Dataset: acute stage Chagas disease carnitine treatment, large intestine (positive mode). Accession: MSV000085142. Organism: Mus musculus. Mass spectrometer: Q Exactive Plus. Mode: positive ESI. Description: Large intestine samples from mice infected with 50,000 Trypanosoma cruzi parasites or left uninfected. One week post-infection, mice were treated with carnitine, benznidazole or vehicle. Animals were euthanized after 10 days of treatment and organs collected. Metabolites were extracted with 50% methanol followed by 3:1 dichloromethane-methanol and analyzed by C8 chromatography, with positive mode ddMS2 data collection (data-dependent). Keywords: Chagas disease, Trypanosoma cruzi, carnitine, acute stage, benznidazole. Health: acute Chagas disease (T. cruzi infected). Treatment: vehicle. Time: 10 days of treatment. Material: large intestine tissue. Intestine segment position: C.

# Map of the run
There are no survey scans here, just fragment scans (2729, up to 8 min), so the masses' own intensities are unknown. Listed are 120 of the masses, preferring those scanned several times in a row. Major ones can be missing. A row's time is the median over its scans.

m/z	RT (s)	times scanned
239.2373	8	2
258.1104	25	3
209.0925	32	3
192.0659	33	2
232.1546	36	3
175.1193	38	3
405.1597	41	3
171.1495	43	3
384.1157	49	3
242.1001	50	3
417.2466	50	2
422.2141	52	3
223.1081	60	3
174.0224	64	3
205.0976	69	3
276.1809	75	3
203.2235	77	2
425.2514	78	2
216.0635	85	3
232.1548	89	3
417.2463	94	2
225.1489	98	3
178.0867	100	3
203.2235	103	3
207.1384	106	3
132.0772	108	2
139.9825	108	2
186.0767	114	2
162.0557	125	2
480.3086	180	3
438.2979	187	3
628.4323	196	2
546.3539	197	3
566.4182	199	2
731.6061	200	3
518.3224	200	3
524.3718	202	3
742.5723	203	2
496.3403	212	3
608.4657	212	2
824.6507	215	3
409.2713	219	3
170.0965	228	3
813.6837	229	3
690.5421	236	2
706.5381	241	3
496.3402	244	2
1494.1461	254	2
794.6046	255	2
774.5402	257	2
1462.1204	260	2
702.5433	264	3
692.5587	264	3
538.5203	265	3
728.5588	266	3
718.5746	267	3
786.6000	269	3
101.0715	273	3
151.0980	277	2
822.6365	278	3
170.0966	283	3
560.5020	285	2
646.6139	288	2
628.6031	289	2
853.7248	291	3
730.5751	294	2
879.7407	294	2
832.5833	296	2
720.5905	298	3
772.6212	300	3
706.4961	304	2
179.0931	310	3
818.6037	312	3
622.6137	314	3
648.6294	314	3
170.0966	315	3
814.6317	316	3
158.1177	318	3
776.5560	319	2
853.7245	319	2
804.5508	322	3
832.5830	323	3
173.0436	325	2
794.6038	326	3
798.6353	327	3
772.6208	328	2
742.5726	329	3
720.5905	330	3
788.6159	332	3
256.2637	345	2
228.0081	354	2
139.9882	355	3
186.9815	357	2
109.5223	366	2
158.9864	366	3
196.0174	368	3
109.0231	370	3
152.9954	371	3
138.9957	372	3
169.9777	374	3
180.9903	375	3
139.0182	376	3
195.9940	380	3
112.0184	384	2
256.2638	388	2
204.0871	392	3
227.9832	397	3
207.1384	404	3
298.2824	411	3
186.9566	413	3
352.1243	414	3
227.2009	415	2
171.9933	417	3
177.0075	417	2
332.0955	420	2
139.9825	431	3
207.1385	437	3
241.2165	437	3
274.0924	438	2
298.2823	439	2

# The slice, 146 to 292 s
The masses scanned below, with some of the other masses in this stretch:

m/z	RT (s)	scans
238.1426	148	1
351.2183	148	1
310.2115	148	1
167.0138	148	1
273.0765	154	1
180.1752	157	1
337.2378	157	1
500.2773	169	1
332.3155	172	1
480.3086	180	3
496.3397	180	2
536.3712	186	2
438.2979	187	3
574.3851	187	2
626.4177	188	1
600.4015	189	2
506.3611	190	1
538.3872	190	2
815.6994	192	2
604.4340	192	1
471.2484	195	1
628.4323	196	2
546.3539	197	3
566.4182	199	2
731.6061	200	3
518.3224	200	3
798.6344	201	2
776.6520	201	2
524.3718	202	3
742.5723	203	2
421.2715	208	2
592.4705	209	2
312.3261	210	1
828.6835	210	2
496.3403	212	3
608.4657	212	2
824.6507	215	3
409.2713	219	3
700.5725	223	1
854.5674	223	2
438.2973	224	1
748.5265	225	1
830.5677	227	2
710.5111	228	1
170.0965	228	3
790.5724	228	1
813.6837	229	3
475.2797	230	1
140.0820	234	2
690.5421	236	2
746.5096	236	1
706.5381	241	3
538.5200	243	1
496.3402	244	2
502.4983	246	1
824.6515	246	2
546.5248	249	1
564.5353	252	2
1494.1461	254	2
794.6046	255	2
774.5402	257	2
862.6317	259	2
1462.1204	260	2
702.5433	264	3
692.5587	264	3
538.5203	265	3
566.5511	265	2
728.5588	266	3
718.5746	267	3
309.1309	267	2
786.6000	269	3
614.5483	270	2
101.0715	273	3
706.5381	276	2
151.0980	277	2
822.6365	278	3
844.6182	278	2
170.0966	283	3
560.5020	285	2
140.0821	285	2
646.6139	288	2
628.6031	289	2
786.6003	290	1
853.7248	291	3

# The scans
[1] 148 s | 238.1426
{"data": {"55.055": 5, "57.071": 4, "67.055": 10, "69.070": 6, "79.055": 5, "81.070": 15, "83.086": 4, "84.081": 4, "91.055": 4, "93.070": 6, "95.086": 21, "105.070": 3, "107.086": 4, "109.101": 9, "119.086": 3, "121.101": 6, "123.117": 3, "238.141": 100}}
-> By mass alone: 123.117 C9H15+, 121.101 C9H13+, 119.086 C9H11+, 109.101 C8H13+, 107.086 C8H11+, 105.070 C8H9+, 95.086 C7H11+, 93.070 C7H9+, 91.055 C7H7+, 84.081 C5H10N+, 83.086 C6H11+, 81.070 C6H9+, 79.055 C6H7+, 69.070 C5H9+, 67.055 C5H7+, 57.071 C4H9+, 55.055 C4H7+. No confident formula. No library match.

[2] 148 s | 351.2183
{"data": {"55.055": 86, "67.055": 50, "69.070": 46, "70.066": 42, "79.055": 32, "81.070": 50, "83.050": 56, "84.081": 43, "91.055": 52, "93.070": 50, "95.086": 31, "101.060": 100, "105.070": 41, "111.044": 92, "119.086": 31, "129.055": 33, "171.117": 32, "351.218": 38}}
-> By mass alone: 171.117 C13H15+, 129.055 C6H9O3+, 119.086 C9H11+, 111.044 C6H7O2+, 105.070 C8H9+, 101.060 C5H9O2+, 95.086 C7H11+, 93.070 C7H9+, 91.055 C7H7+, 84.081 C5H10N+, 83.050 C5H7O+, 81.070 C6H9+, 79.055 C6H7+, 70.066 C4H8N+, 69.070 C5H9+, 67.055 C5H7+, 55.055 C4H7+. No confident formula. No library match.

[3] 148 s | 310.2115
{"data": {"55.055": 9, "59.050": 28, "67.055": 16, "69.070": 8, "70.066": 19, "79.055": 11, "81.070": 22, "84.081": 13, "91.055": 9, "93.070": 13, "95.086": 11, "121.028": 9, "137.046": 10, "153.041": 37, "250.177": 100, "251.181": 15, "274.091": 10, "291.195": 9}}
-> By mass alone: 95.086 C7H11+, 93.070 C7H9+, 91.055 C7H7+, 84.081 C5H10N+, 81.070 C6H9+, 79.055 C6H7+, 70.066 C4H8N+, 69.070 C5H9+, 67.055 C5H7+, 59.050 C3H7O+, 55.055 C4H7+. No confident formula. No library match.

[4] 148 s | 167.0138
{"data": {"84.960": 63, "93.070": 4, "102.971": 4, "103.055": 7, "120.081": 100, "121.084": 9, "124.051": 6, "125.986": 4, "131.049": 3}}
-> Probably not a sample metabolite as such: calcium adduct ion, CaC5H7N2O2+. A better scan would help confirm this. Estimated probability 0.74.

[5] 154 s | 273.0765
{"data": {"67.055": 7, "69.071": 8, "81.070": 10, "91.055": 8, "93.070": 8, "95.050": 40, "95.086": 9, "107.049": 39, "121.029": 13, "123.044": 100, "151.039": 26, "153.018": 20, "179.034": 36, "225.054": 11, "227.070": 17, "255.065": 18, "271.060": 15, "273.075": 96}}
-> Ion C15H13O5+, likely [M+H]+ of C15H12O5; structure open. Estimated probability 0.95.
Peaks: 67.055 = C5H7+; 91.055 = C7H7+; 93.070 = C7H9+; 95.050 = C6H7O+; 107.049 = C7H7O+; 121.029 = C7H5O2+; 123.044 = C7H7O2+; 151.039 = C8H7O3+; 153.018 = C7H5O4+; 179.034 = C9H7O4+; 225.054 = C14H9O3+; 227.070 = C14H11O3+; 255.065 = C15H11O4+; 273.075 = C15H13O5+ precursor
Chance of each structure for C15H12O5 [M+H]+: BIDD:ER0071, O=C1c2c(O)cc(O)cc2OCC1c1ccc(O)cc1 (0.52); 6-Hydroxydihydrodaidzein, O=C1c2cc(O)c(O)cc2OCC1c1ccc(O)cc1 (0.18); 8-Hydroxydihydrodaidzein, O=C1c2ccc(O)c(O)c2OCC1c1ccc(O)cc1 (0.05); 7,8-dihydroxy-3-(4-hydroxyphenyl)-3,4-dihydrochromen-2-one, O=C1Oc2c(ccc(O)c2O)CC1c1ccc(O)cc1 (0.04); not listed (0.21)

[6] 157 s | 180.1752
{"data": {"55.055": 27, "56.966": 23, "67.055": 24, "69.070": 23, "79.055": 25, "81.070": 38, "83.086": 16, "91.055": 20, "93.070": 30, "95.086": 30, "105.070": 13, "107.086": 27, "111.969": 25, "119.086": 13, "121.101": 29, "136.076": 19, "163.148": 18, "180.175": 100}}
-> Composition C12H22N+; not identified further. Estimated probability 0.99.
Peaks: 55.055 = C4H7+; 67.055 = C5H7+; 69.070 = C5H9+; 79.055 = C6H7+; 81.070 = C6H9+; 83.086 = C6H11+; 91.055 = C7H7+; 93.070 = C7H9+; 95.086 = C7H11+; 107.086 = C8H11+; 121.101 = C9H13+; 163.148 = C12H19+; 180.175 = C12H22N+ precursor

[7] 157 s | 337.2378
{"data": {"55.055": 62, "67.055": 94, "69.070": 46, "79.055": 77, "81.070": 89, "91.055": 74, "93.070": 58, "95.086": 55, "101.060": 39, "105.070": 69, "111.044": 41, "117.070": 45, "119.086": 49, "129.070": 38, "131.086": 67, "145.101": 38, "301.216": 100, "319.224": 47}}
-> Composition C20H33O4+; not identified further. Estimated probability 1.00.
Peaks: 55.055 = C4H7+; 67.055 = C5H7+; 69.070 = C5H9+; 79.055 = C6H7+; 81.070 = C6H9+; 91.055 = C7H7+; 93.070 = C7H9+; 95.086 = C7H11+; 101.060 = C5H9O2+; 105.070 = C8H9+; 111.044 = C6H7O2+; 117.070 = C9H9+; 119.086 = C9H11+; 129.070 = C10H9+; 131.086 = C10H11+; 145.101 = C11H13+; 301.216 = C20H29O2+

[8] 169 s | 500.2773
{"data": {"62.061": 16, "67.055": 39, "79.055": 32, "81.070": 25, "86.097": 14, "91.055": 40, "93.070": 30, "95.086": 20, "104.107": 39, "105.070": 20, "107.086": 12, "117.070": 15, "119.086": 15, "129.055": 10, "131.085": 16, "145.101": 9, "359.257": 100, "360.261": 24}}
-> Composition C25H43NO7P+; not identified further. Estimated probability 1.00.
Peaks: 62.061 = C2H8NO+; 67.055 = C5H7+; 79.055 = C6H7+; 81.070 = C6H9+; 86.097 = C5H12N+; 91.055 = C7H7+; 93.070 = C7H9+; 95.086 = C7H11+; 104.107 = C5H14NO+; 105.070 = C8H9+; 107.086 = C8H11+; 117.070 = C9H9+; 119.086 = C9H11+; 129.055 = C6H9O3+; 131.085 = C10H11+; 145.101 = C11H13+; 359.257 = C23H35O3+

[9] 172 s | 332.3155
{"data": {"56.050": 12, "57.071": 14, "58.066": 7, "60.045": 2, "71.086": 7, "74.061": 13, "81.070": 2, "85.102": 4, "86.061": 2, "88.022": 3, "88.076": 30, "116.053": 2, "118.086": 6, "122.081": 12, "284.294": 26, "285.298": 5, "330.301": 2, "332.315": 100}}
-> Composition C19H42NO3+; not identified further. Estimated probability 0.97.
Peaks: 56.050 = C3H6N+; 57.071 = C4H9+; 58.066 = C3H8N+; 60.045 = C2H6NO+; 71.086 = C5H11+; 74.061 = C3H8NO+; 81.070 = C6H9+; 85.102 = C6H13+; 86.061 = C4H8NO+; 88.076 = C4H10NO+; 118.086 = C5H12NO2+; 122.081 = C4H12NO3+; 284.294 = C18H38NO+; 332.315 = C19H42NO3+ precursor
Chance of each structure for C19H42NO3 [M]+: CCCCCCCCCCCCCCC[N+](O)(CCO)CCO (in silico) (0.14); not listed (0.86)

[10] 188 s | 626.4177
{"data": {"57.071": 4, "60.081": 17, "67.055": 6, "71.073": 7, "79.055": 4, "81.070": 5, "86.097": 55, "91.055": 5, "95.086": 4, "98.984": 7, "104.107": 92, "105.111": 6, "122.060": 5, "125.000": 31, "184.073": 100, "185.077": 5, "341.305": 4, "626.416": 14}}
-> Composition C32H62NNaO7P+; not identified further. Estimated probability 0.93. Class: Glycerophospholipids.
Peaks: 57.071 = C4H9+; 60.081 = C3H10N+; 67.055 = C5H7+; 81.070 = C6H9+; 86.097 = C5H12N+; 91.055 = C7H7+; 95.086 = C7H11+; 104.107 = C5H14NO+; 122.060 = C7H8NO+; 341.305 = C21H41O3+; 626.416 = C32H62NNaO7P+ precursor

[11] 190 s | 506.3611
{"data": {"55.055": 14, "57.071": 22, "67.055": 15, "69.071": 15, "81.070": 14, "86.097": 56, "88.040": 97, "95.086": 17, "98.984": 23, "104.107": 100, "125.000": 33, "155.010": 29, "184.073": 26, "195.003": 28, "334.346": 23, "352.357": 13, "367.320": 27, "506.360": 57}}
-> Ion formula probably C26H53NO6P+. Estimated probability 0.53.
Peaks: 55.055 = C4H7+; 57.071 = C4H9+; 67.055 = C5H7+; 69.071 = C5H9+; 81.070 = C6H9+; 86.097 = C5H12N+; 88.040 = C3H6NO2+; 95.086 = C7H11+; 98.984 = H4O4P+; 104.107 = C5H14NO+; 125.000 = C2H6O4P+; 155.010 = C3H8O5P+; 184.073 = C5H15NO4P+; 334.346 = C23H44N+; 352.357 = C23H46NO+; 367.320 = C23H43O3+; 506.360 = C26H53NO6P+ precursor

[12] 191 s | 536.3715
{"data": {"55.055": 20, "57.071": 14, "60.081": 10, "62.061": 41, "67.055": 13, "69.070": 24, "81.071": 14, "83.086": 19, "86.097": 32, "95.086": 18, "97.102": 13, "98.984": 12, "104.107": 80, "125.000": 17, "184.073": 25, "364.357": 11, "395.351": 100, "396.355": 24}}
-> Composition C27H55NO7P+; not identified further. Estimated probability 1.00.
Peaks: 55.055 = C4H7+; 57.071 = C4H9+; 60.081 = C3H10N+; 62.061 = C2H8NO+; 67.055 = C5H7+; 69.070 = C5H9+; 81.071 = C6H9+; 83.086 = C6H11+; 86.097 = C5H12N+; 95.086 = C7H11+; 97.102 = C7H13+; 98.984 = H4O4P+; 104.107 = C5H14NO+; 125.000 = C2H6O4P+; 184.073 = C5H15NO4P+; 364.357 = C24H46NO+; 395.351 = C25H47O3+

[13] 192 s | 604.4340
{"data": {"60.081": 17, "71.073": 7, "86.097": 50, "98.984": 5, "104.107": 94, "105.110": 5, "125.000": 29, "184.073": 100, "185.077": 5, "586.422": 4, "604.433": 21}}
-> lysophosphatidylcholine; LPC 24:2; C32H62NO7P; [M+H]+. Double-bond position and branching are not determined.
Peaks: 60.081 = C3H10N+; 86.097 = C5H12N+; 98.984 = H4O4P+; 104.107 = C5H14NO+; 125.000 = C2H6O4P+; 184.073 = C5H15NO4P+; 586.422 = C32H61NO6P+; 604.433 = C32H63NO7P+ precursor

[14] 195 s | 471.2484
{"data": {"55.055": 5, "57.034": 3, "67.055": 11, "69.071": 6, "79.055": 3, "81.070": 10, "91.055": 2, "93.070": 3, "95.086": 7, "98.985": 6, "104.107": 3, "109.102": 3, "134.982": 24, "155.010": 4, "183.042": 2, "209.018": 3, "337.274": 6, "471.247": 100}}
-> Ion C22H41NaO7P+, likely [M+Na]+ of C22H41O7P; structure open. Estimated probability 0.91. Class: Glycerophospholipids.
Peaks: 55.055 = C4H7+; 57.034 = C3H5O+; 67.055 = C5H7+; 69.071 = C5H9+; 79.055 = C6H7+; 81.070 = C6H9+; 91.055 = C7H7+; 93.070 = C7H9+; 95.086 = C7H11+; 109.102 = C8H13+; 134.982 = CH5NaO4P+; 209.018 = C4H11NaO6P+; 471.247 = C22H41NaO7P+ precursor
Chance of each structure for C22H41O7P [M+Na]+: CCCCCC=CCC=CCCCCCCCC(=O)OCC(O)COP(=O)(O)OC (0.43); CCCCCC=CCC=CCCCCCCCC(=O)OC(CO)COP(=O)(O)OC (in silico) (0.05); not listed (0.52)

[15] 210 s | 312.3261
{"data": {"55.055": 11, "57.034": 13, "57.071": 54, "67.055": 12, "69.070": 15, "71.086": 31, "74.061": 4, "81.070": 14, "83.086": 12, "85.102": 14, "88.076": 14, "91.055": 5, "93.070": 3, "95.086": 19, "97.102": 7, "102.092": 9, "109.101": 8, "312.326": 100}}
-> Ion C20H42NO+, likely [M+H]+ of C20H41NO; structure open. Estimated probability 0.76.
Peaks: 55.055 = C4H7+; 57.034 = C3H5O+; 57.071 = C4H9+; 67.055 = C5H7+; 69.070 = C5H9+; 71.086 = C5H11+; 74.061 = C3H8NO+; 81.070 = C6H9+; 83.086 = C6H11+; 85.102 = C6H13+; 88.076 = C4H10NO+; 93.070 = C7H9+; 95.086 = C7H11+; 97.102 = C7H13+; 102.092 = C5H12NO+; 109.101 = C8H13+; 312.326 = C20H42NO+ precursor
Chance of each structure for C20H41NO [M+H]+: Icosanamide, CCCCCCCCCCCCCCCCCCCC(N)=O (0.13); not listed (0.87)

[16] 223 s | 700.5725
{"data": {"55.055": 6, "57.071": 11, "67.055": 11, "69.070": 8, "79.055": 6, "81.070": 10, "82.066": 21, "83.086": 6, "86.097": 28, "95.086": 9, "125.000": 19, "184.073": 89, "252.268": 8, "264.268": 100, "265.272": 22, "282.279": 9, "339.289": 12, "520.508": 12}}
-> HexCer 18:1;O2/16:0, C40H77NO8, [M+H]+; hexosylceramide by its class-specific fragments. Double-bond positions are not determined.
Peaks: 55.055 = C4H7+; 57.071 = C4H9+; 67.055 = C5H7+; 69.070 = C5H9+; 79.055 = C6H7+; 81.070 = C6H9+; 82.066 = C5H8N+; 83.086 = C6H11+; 95.086 = C7H11+; 252.268 = C17H34N+; 264.268 = C18H34N+; 282.279 = C18H36NO+; 339.289 = C21H39O3+; 520.508 = C34H66NO2+

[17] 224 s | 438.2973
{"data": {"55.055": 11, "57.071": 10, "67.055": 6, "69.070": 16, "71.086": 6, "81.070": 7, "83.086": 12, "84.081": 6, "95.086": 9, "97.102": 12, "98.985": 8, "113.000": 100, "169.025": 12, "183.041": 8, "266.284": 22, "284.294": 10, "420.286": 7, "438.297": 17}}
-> Composition C21H45NO6P+; not identified further. Estimated probability 1.00.
Peaks: 55.055 = C4H7+; 57.071 = C4H9+; 67.055 = C5H7+; 69.070 = C5H9+; 71.086 = C5H11+; 81.070 = C6H9+; 83.086 = C6H11+; 84.081 = C5H10N+; 95.086 = C7H11+; 97.102 = C7H13+; 98.985 = H4O4P+; 113.000 = CH6O4P+; 169.025 = C4H10O5P+; 183.041 = C5H12O5P+; 266.284 = C18H36N+; 420.286 = C21H43NO5P+; 438.297 = C21H45NO6P+ precursor

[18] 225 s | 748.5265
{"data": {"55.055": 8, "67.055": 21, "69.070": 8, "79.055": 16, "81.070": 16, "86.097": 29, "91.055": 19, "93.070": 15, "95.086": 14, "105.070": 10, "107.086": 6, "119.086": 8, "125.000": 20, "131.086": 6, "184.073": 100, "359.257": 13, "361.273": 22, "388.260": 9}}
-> Composition C43H75NO7P+; not identified further. Estimated probability 0.99.
Peaks: 55.055 = C4H7+; 67.055 = C5H7+; 69.070 = C5H9+; 79.055 = C6H7+; 81.070 = C6H9+; 86.097 = C5H12N+; 91.055 = C7H7+; 93.070 = C7H9+; 95.086 = C7H11+; 105.070 = C8H9+; 107.086 = C8H11+; 119.086 = C9H11+; 125.000 = C2H6O4P+; 131.086 = C10H11+; 184.073 = C5H15NO4P+; 359.257 = C23H35O3+; 361.273 = C23H37O3+; 388.260 = C20H39NO4P+

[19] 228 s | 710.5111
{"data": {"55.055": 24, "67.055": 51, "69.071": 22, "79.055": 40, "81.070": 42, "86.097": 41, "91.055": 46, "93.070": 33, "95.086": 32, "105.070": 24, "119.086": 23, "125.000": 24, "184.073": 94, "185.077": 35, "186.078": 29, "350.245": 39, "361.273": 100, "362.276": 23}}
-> Composition C40H73NO7P+; not identified further. Estimated probability 0.96.
Peaks: 55.055 = C4H7+; 67.055 = C5H7+; 69.071 = C5H9+; 79.055 = C6H7+; 81.070 = C6H9+; 86.097 = C5H12N+; 91.055 = C7H7+; 93.070 = C7H9+; 95.086 = C7H11+; 105.070 = C8H9+; 119.086 = C9H11+; 125.000 = C2H6O4P+; 184.073 = C5H15NO4P+; 350.245 = C17H37NO4P+; 361.273 = C23H37O3+

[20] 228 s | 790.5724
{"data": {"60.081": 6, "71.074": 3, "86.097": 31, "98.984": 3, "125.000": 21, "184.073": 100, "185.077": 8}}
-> [M+H]+ of PC O-38:7, C46H80NO7P. Estimated probability 0.94.
Peaks: 60.081 = C3H10N+; 86.097 = C5H12N+; 125.000 = C2H6O4P+; 184.073 = C5H15NO4P+

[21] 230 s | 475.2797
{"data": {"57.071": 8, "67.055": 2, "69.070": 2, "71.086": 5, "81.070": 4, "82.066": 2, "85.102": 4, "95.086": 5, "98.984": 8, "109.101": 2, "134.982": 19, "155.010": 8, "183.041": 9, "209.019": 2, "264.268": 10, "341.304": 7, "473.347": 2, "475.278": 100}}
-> Ion C22H45NaO7P+, likely [M+Na]+ of C22H45O7P; structure open. Estimated probability 0.96. Class: Glycerophospholipids.
Peaks: 57.071 = C4H9+; 67.055 = C5H7+; 69.070 = C5H9+; 71.086 = C5H11+; 81.070 = C6H9+; 85.102 = C6H13+; 95.086 = C7H11+; 109.101 = C8H13+; 134.982 = CH5NaO4P+; 209.019 = C4H11NaO6P+; 341.304 = C21H41O3+; 475.278 = C22H45NaO7P+ precursor
Chance of each structure for C22H45O7P [M+Na]+: CCCCCCCCCCCCCCCCCC(=O)OCC(O)COP(=O)(O)OC (0.48); CCCCCCCCCCCCCCCCCC(=O)OC(CO)COP(=O)(O)OC (in silico) (0.04); not listed (0.48)

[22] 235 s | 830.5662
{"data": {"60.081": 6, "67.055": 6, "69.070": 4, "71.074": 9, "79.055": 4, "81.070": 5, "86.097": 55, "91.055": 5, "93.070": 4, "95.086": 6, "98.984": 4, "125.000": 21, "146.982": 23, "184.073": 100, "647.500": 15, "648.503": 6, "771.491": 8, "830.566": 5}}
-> Composition C46H82NNaO8P+; not identified further. Estimated probability 0.92.
Peaks: 60.081 = C3H10N+; 67.055 = C5H7+; 69.070 = C5H9+; 79.055 = C6H7+; 81.070 = C6H9+; 86.097 = C5H12N+; 91.055 = C7H7+; 95.086 = C7H11+; 146.982 = C2H5NaO4P+; 830.566 = C46H82NNaO8P+ precursor

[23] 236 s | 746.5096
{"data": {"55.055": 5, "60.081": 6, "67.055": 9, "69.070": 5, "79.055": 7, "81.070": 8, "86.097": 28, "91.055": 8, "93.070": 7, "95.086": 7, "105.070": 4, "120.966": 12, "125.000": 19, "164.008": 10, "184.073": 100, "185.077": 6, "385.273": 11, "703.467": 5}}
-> Composition C41H74NNaO7P+; not identified further. Estimated probability 0.93. Class: Glycerophospholipids. Another ion of the same compound would help confirm this.
Peaks: 55.055 = C4H7+; 60.081 = C3H10N+; 67.055 = C5H7+; 69.070 = C5H9+; 79.055 = C6H7+; 81.070 = C6H9+; 86.097 = C5H12N+; 91.055 = C7H7+; 93.070 = C7H9+; 95.086 = C7H11+; 105.070 = C8H9+; 164.008 = C2H8NNaO4P+; 703.467 = C39H69NaO7P+

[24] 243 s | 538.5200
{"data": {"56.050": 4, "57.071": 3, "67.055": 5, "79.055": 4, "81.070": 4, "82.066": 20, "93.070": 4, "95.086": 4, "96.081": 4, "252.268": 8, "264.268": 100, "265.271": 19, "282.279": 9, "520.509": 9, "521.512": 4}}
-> ceramide; Cer 18:1;O2/16:0; C34H67NO3; [M+H]+.
Peaks: 56.050 = C3H6N+; 67.055 = C5H7+; 79.055 = C6H7+; 81.070 = C6H9+; 82.066 = C5H8N+; 96.081 = C6H10N+; 252.268 = C17H34N+; 264.268 = C18H34N+; 282.279 = C18H36NO+; 520.509 = C34H66NO2+

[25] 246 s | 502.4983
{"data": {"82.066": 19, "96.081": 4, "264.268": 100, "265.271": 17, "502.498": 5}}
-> Comes out with scan 24, and together they fit one molecule, C34H67NO3, as [M+H]+ there and [M+H-2H2O]+ here. The ion is then C34H64NO+.
Peaks: 82.066 = C5H8N+; 96.081 = C6H10N+; 264.268 = C18H34N+; 502.498 = C34H64NO+ precursor

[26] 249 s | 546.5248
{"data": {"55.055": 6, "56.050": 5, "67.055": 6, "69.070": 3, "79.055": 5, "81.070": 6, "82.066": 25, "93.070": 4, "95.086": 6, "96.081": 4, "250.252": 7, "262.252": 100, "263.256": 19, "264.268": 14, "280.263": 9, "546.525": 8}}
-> Composition C36H68NO2+; not identified further. Estimated probability 1.00.
Peaks: 55.055 = C4H7+; 56.050 = C3H6N+; 67.055 = C5H7+; 79.055 = C6H7+; 81.070 = C6H9+; 82.066 = C5H8N+; 95.086 = C7H11+; 250.252 = C17H32N+; 262.252 = C18H32N+; 546.525 = C36H68NO2+ precursor

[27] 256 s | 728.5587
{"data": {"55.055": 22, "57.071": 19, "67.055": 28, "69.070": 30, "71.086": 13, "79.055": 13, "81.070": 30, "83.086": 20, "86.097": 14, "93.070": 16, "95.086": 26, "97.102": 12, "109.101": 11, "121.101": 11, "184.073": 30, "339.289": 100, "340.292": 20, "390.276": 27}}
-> Composition C39H80NNaO7P+; not identified further. Estimated probability 0.95. Class: Glycerophospholipids. Another ion of the same compound would help confirm this.
Peaks: 55.055 = C4H7+; 57.071 = C4H9+; 67.055 = C5H7+; 69.070 = C5H9+; 71.086 = C5H11+; 79.055 = C6H7+; 81.070 = C6H9+; 83.086 = C6H11+; 86.097 = C5H12N+; 93.070 = C7H9+; 95.086 = C7H11+; 97.102 = C7H13+; 109.101 = C8H13+; 121.101 = C9H13+

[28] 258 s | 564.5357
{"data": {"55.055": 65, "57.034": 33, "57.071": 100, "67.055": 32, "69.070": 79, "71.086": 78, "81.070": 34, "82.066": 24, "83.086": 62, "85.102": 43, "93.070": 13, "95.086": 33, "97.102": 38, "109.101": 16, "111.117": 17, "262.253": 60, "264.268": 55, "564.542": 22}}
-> Lipid: Cer 36:2;O2 (C36H69NO3, [M+H]+). Only the total of carbons and double bonds is known.
Peaks: 55.055 = C4H7+; 57.034 = C3H5O+; 57.071 = C4H9+; 67.055 = C5H7+; 69.070 = C5H9+; 71.086 = C5H11+; 81.070 = C6H9+; 82.066 = C5H8N+; 83.086 = C6H11+; 85.102 = C6H13+; 93.070 = C7H9+; 95.086 = C7H11+; 97.102 = C7H13+; 109.101 = C8H13+; 111.117 = C8H15+; 262.253 = C18H32N+; 264.268 = C18H34N+; 564.542 = C36H70NO3+ precursor

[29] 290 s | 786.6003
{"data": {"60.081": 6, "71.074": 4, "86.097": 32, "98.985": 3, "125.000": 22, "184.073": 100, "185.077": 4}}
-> Composition C44H85NO8P+; not identified further. Estimated probability 1.00.
Peaks: 60.081 = C3H10N+; 86.097 = C5H12N+; 125.000 = C2H6O4P+; 184.073 = C5H15NO4P+

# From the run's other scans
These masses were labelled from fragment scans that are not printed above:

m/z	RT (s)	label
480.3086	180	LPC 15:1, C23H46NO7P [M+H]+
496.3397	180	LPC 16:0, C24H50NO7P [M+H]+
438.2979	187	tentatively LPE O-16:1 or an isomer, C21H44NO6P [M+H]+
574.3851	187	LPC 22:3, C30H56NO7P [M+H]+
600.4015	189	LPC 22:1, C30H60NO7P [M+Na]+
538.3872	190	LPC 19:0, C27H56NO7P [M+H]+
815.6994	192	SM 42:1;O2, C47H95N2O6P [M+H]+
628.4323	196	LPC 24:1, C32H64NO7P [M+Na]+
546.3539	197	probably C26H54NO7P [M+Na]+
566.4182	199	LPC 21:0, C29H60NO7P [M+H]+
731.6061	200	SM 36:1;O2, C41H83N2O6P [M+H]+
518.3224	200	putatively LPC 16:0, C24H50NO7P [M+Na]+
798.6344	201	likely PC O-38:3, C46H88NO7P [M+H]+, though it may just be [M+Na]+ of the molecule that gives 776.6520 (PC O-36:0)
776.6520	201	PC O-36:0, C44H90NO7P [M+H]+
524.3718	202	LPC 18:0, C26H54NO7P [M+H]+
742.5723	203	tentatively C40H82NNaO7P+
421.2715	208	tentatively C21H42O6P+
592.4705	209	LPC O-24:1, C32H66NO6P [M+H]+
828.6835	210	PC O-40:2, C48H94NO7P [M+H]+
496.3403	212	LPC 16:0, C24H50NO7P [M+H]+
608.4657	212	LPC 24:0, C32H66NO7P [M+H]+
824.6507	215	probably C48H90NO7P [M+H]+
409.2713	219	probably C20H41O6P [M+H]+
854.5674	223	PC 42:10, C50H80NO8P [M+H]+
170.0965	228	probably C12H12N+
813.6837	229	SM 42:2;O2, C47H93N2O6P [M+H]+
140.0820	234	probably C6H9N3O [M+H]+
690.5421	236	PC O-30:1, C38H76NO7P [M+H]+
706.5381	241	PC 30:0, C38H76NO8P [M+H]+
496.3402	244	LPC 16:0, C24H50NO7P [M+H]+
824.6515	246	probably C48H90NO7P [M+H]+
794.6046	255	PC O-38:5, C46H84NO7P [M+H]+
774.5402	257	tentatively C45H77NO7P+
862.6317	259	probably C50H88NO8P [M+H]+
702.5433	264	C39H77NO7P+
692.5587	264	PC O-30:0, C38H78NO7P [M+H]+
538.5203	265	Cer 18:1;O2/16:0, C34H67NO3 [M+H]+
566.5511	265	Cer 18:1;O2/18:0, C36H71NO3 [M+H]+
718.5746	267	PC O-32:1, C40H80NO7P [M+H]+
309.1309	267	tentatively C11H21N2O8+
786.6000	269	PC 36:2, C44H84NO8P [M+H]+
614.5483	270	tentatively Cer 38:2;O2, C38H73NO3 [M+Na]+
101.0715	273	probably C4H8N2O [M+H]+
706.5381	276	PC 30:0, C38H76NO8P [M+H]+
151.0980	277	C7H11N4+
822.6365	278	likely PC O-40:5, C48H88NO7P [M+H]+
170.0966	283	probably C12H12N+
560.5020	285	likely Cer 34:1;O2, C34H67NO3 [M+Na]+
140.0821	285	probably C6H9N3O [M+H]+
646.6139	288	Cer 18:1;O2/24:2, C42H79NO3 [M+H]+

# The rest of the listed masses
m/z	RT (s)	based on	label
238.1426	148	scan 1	unassigned
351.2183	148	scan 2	unassigned
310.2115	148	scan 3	unassigned
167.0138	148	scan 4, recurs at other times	probably a calcium adduct ion (perhaps background, or a peak's tail)
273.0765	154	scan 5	probably C15H12O5 [M+H]+
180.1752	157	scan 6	C12H22N+
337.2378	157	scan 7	C20H33O4+
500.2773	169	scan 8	C25H43NO7P+
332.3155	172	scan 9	C19H42NO3+
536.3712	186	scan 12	C27H55NO7P+
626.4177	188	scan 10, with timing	probably [M+Na]+ of the molecule that gives 604.4340 (LPC 24:2)
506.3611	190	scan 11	tentatively C26H53NO6P+
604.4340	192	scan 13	LPC 24:2, C32H62NO7P [M+H]+
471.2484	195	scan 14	probably C22H41O7P [M+Na]+
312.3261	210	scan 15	probably C20H41NO [M+H]+
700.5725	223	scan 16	HexCer 18:1;O2/16:0, C40H77NO8 [M+H]+
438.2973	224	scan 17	C21H45NO6P+
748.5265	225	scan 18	C43H75NO7P+
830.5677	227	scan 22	C46H82NNaO8P+
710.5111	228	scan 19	C40H73NO7P+
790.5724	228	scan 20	PC O-38:7, C46H80NO7P [M+H]+
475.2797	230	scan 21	probably C22H45O7P [M+Na]+
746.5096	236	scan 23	probably C41H74NNaO7P+
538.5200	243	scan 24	Cer 18:1;O2/16:0, C34H67NO3 [M+H]+
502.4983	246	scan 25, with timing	probably [M+H-2H2O]+ of the molecule that gives 538.5200 (Cer 18:1;O2/16:0)
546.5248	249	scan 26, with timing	probably [M+H-H2O]+ of the molecule that gives 564.5353 (Cer 36:2;O2)
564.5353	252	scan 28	Cer 36:2;O2, C36H69NO3 [M+H]+
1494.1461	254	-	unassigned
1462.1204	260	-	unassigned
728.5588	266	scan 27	probably C39H80NNaO7P+
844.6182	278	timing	probably [M+Na]+ of the molecule that gives 822.6365 (likely PC O-40:5)
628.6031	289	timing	probably [M+H-H2O]+ of the molecule that gives 646.6139 (Cer 18:1;O2/24:2)
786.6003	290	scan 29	C44H85NO8P+
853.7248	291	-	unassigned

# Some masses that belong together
- At 192 s, 2 masses probably come from one molecule, LPC 24:2 (C32H62NO7P): 604.4340 [M+H]+ and 626.4177 [M+Na]+.
- At 243 s, 2 masses probably come from one molecule, Cer 18:1;O2/16:0 (C34H67NO3): 538.5200 [M+H]+ and 502.4983 [M+H-2H2O]+.
- At 252 s, 2 masses probably come from one molecule, Cer 36:2;O2 (C36H69NO3): 564.5353 [M+H]+ and 546.5248 [M+H-H2O]+.
- At 278 s, 2 masses probably come from one molecule, likely PC O-40:5 (C48H88NO7P): 822.6365 [M+H]+ and 844.6182 [M+Na]+.
- At 288 s, 2 masses probably come from one molecule, Cer 18:1;O2/24:2 (C42H79NO3): 646.6139 [M+H]+ and 628.6031 [M+H-H2O]+.